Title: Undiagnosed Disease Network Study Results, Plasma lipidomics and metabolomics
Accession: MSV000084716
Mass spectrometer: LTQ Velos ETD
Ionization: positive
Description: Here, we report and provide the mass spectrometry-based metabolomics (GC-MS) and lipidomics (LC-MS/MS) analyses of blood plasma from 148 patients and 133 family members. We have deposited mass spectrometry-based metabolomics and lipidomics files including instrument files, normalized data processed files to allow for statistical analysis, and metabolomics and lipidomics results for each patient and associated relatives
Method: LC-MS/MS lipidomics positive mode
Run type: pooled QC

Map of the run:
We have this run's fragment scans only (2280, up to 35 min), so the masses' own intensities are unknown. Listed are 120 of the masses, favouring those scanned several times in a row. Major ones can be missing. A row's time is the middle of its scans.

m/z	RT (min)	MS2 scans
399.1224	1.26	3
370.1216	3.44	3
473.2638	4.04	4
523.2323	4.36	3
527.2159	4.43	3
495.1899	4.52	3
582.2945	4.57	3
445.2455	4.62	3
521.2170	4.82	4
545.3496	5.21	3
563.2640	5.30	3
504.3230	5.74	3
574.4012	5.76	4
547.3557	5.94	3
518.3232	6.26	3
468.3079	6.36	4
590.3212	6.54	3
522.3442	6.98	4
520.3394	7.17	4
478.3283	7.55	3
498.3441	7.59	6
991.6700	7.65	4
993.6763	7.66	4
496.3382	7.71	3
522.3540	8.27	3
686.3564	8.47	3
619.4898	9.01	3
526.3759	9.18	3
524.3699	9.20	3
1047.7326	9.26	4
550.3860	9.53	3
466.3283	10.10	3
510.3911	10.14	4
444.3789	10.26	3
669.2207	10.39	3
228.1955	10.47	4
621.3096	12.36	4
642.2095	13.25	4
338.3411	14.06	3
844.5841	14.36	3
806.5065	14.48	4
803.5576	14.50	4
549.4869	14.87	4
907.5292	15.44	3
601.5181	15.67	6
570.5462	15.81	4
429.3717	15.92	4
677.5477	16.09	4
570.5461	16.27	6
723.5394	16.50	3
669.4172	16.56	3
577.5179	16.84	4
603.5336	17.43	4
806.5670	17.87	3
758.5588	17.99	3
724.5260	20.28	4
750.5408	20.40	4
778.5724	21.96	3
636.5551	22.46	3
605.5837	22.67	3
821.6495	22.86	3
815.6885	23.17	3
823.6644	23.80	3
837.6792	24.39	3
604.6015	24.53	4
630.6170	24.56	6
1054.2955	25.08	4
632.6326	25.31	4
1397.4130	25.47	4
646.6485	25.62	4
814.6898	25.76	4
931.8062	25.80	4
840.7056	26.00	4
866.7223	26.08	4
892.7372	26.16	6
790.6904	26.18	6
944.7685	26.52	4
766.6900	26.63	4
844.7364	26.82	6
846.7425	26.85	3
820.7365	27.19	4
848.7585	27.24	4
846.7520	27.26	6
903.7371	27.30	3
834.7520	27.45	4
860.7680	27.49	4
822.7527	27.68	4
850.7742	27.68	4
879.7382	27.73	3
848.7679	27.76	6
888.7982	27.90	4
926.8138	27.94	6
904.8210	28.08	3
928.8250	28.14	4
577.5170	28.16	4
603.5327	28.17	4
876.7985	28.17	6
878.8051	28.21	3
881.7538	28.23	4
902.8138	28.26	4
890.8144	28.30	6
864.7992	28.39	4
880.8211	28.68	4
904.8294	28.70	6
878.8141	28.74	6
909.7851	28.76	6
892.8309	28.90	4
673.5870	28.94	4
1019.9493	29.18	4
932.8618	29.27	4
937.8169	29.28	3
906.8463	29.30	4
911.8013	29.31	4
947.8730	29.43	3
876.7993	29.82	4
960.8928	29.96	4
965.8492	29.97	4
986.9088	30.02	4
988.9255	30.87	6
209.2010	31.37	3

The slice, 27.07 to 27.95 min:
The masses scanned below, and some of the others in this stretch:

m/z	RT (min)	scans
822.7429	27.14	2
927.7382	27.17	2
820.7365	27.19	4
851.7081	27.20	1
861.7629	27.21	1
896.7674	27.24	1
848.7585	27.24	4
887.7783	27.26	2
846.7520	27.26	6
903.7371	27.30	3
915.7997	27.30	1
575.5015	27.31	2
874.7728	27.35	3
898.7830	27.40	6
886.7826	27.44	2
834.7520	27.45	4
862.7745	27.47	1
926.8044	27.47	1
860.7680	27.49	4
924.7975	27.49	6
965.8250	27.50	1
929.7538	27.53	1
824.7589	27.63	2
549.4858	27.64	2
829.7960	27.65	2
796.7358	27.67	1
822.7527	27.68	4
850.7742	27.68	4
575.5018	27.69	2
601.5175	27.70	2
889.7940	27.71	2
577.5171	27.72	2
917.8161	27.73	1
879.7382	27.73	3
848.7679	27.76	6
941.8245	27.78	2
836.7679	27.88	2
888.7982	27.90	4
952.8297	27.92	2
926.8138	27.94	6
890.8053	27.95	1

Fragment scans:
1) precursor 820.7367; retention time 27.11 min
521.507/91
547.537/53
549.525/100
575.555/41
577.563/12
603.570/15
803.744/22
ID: The ion is C51H98NO6+. This scan alone may not settle the call.

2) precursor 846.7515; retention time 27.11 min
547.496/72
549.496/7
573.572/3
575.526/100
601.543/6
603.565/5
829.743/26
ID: The ion is C53H100NO6+. This scan alone may not settle the call. (p = 0.92).
Peaks: 547.496 C35H65NO3+•; 575.526 C34H71O6+

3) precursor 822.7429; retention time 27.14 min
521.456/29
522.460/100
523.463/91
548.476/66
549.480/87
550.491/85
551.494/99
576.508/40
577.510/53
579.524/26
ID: Tentative composition C51H98NO6+. What was isolated is the M+2 isotope of that ion.

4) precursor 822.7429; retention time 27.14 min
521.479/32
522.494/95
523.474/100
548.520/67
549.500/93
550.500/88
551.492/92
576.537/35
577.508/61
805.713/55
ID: Tentative composition C51H98NO6+. What was isolated is the M+2 isotope of that ion.

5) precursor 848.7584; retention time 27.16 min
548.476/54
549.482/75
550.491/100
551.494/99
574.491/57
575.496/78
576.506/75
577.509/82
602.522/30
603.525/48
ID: The ion is C53H100NO6+. What was isolated is the M+2 isotope of that ion.

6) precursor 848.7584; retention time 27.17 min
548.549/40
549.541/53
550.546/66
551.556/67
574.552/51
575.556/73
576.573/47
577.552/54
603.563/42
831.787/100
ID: The ion is C53H100NO6+. What was isolated is the M+2 isotope of that ion.

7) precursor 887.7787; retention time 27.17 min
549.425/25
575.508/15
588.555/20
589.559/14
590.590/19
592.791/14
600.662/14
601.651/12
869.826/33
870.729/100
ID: Tentative composition C55H103N2O6+. This ion alone may not settle the call.

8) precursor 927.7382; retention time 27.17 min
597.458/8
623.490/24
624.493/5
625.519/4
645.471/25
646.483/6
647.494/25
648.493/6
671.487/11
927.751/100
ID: Tentative composition C59H100NaO6+. This scan alone may not settle the call.

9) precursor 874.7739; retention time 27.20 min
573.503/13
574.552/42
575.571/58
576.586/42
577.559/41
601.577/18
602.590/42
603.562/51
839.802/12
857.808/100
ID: Tentative composition C55H102NO6+. What was isolated is the M+2 isotope of that ion.

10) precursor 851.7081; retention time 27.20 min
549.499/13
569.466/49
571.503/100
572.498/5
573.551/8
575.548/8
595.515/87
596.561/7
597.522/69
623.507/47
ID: The ion is C53H96NaO6+. This scan alone may not settle the call.

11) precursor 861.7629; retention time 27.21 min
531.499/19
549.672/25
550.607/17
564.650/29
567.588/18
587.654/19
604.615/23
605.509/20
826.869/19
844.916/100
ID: Tentative composition C53H101N2O6+. This ion alone may not settle the call.

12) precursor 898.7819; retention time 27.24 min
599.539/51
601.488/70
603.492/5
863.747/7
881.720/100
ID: Tentative composition C57H104NO6+.

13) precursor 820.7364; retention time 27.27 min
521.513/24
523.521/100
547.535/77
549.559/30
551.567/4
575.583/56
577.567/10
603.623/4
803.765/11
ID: The ion is C51H98NO6+. This scan alone may not settle the call.

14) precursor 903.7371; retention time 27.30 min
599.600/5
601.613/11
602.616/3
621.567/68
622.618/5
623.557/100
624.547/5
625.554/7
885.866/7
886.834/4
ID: Tentative composition C57H100NaO6+.
Peaks: 623.557 C37H76NaO5+

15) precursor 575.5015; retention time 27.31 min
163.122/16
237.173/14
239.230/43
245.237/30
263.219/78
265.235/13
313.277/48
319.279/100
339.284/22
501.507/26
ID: The ion is C37H67O4+. This scan alone may not settle the call. Much of the strong signal is not assigned to this ion.

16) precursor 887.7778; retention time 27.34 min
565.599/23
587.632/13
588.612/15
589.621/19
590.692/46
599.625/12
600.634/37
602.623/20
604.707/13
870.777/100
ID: Tentative composition C55H103N2O6+. This ion alone may not settle the call.

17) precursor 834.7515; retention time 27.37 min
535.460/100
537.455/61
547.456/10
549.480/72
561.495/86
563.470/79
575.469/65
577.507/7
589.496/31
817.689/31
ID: The ion is C52H100NO6+.

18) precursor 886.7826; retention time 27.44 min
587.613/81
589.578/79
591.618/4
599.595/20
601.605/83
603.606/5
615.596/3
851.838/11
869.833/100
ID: Tentative composition C56H104NO6+.

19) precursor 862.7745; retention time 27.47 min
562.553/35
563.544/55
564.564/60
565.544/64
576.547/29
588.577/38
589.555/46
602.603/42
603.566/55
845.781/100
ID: The ion is C54H102NO6+. What was isolated is the M+2 isotope of that ion.

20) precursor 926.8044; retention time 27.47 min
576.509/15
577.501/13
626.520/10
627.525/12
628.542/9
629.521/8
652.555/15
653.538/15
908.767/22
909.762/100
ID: The ion is C59H106NO6+. What was isolated is the M+2 isotope of that ion.

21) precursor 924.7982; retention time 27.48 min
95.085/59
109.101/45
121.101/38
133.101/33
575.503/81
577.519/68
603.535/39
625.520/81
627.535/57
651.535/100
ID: Lipid: TG 56:6 (C59H102O6, [M+NH4]+).
Peaks: 95.085 C7H11+; 109.101 C8H13+; 121.101 C9H13+; 133.101 C10H13+; 575.503 C37H67O4+; 577.519 C37H69O4+; 603.535 C39H71O4+; 625.520 C41H69O4+; 627.535 C41H71O4+; 651.535 C43H71O4+

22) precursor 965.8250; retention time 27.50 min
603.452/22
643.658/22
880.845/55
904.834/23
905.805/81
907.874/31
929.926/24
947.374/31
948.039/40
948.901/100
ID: Tentative composition C61H109N2O6+. This ion alone may not settle the call.

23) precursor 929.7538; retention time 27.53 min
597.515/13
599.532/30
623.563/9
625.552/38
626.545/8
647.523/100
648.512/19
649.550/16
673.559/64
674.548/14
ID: Elutes with scan 21, and together they fit one molecule, C59H102O6, as [M+NH4]+ there and [M+Na]+ here. That would make the ion C59H102NaO6+.
Peaks: 623.563 C39H75O5+; 648.512 C43H68O4+•; 649.550 C42H74NaO3+; 674.548 C42H74O6+•

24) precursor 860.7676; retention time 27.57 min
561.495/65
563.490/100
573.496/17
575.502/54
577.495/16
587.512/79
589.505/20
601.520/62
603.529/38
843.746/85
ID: The ion is C54H102NO6+. (p = 0.97).
Peaks: 563.490 C35H65NO4+•; 575.502 C37H67O4+; 589.505 C37H67NO4+•; 601.520 C39H69O4+; 843.746 C54H99O6+ loss of NH3

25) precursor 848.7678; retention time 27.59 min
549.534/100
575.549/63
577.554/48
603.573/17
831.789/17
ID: Tentative composition C53H102NO6+.

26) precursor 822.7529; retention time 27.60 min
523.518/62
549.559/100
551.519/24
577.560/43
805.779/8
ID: Tentative composition C51H100NO6+. This scan alone may not settle the call.

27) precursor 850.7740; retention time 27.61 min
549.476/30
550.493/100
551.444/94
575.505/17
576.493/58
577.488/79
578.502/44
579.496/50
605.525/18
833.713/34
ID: The ion is C53H102NO6+. What was isolated is the M+2 isotope of that ion.

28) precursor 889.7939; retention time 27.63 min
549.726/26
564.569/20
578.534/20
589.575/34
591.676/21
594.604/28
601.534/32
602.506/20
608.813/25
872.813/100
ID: Tentative composition C55H105N2O6+. This ion alone may not settle the call.

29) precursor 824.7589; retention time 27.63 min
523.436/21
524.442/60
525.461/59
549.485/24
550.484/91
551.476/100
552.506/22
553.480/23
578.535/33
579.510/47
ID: Tentative composition C51H100NO6+. What was isolated is the M+2 isotope of that ion.

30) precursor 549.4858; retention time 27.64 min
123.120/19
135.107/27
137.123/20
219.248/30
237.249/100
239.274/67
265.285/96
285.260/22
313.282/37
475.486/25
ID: The ion is C35H65O4+. This scan alone may not settle the call. Much of the strong signal is not assigned to this ion.

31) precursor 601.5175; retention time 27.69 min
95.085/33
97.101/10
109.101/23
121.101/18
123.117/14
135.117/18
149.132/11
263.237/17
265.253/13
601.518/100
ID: Tentative composition C39H69O4+. (p = 0.85).
Peaks: 95.085 C7H11+; 97.101 C7H13+; 109.101 C8H13+; 121.101 C9H13+; 123.117 C9H15+; 135.117 C10H15+; 149.132 C11H17+; 263.237 C18H31O+; 265.253 C18H33O+; 601.518 precursor

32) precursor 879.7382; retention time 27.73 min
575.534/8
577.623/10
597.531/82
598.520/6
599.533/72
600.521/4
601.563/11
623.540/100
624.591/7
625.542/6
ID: The ion is C55H100NaO6+. This scan alone may not settle the call.

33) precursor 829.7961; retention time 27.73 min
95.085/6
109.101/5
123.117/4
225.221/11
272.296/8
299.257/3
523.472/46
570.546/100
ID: Small ions: 109.101 C8H13+, 95.085 C7H11+. Formula: undetermined. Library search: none.

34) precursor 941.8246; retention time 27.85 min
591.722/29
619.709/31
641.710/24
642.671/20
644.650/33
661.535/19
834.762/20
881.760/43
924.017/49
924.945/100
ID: Tentative composition C59H109N2O6+. This ion alone may not settle the call.

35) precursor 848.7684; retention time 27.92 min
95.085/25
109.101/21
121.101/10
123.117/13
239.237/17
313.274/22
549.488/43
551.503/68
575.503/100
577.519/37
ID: Level 3: TG 50:2 | C53H98O6 | [M+NH4]+.
Peaks: 95.085 C7H11+; 109.101 C8H13+; 121.101 C9H13+; 123.117 C9H15+; 239.237 C16H31O+; 313.274 C19H37O3+; 549.488 C35H65O4+; 551.503 C35H67O4+; 575.503 C37H67O4+; 577.519 C37H69O4+

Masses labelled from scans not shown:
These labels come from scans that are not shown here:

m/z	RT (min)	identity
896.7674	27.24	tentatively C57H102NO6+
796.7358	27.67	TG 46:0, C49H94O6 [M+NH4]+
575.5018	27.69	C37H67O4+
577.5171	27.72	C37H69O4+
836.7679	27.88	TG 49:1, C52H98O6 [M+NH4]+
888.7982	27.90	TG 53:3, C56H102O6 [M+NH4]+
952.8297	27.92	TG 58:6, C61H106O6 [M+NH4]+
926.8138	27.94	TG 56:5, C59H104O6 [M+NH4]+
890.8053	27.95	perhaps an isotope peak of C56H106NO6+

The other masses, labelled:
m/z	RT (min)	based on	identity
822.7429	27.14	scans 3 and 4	perhaps an isotope peak of C51H98NO6+
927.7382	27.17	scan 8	tentatively C59H100NaO6+
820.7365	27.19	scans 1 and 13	probably C51H98NO6+
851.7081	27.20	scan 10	probably C53H96NaO6+
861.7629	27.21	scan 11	tentatively C53H101N2O6+
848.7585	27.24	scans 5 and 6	perhaps an isotope peak of C53H100NO6+
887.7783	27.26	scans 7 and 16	tentatively C55H103N2O6+
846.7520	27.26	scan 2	probably C53H100NO6+
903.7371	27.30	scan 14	tentatively C57H100NaO6+
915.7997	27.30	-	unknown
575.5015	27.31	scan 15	probably C37H67O4+ (the spectrum may be mixed)
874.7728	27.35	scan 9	perhaps an isotope peak of C55H102NO6+
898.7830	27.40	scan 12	tentatively C57H104NO6+
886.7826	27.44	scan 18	tentatively C56H104NO6+
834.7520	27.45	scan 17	probably C52H100NO6+
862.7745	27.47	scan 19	perhaps an isotope peak of C54H102NO6+
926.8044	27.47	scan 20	perhaps an isotope peak of C59H106NO6+
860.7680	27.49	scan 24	C54H102NO6+
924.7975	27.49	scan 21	TG 56:6, C59H102O6 [M+NH4]+
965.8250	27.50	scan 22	tentatively C61H109N2O6+
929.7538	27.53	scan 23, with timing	probably [M+Na]+ of the molecule that gives 924.7975 (TG 56:6)
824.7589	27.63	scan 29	perhaps an isotope peak of C51H100NO6+
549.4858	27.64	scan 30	probably C35H65O4+ (the spectrum may be mixed)
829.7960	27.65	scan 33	unknown
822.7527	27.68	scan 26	tentatively C51H100NO6+
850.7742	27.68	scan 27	perhaps an isotope peak of C53H102NO6+
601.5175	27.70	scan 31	tentatively C39H69O4+
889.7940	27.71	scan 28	tentatively C55H105N2O6+
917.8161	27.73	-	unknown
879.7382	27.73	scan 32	probably C55H100NaO6+
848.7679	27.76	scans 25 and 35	TG 50:2, C53H98O6 [M+NH4]+
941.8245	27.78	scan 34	tentatively C59H109N2O6+

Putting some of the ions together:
- At 27.49 min, 2 masses probably come from one molecule, TG 56:6 (C59H102O6): 924.7975 [M+NH4]+ and 929.7538 [M+Na]+.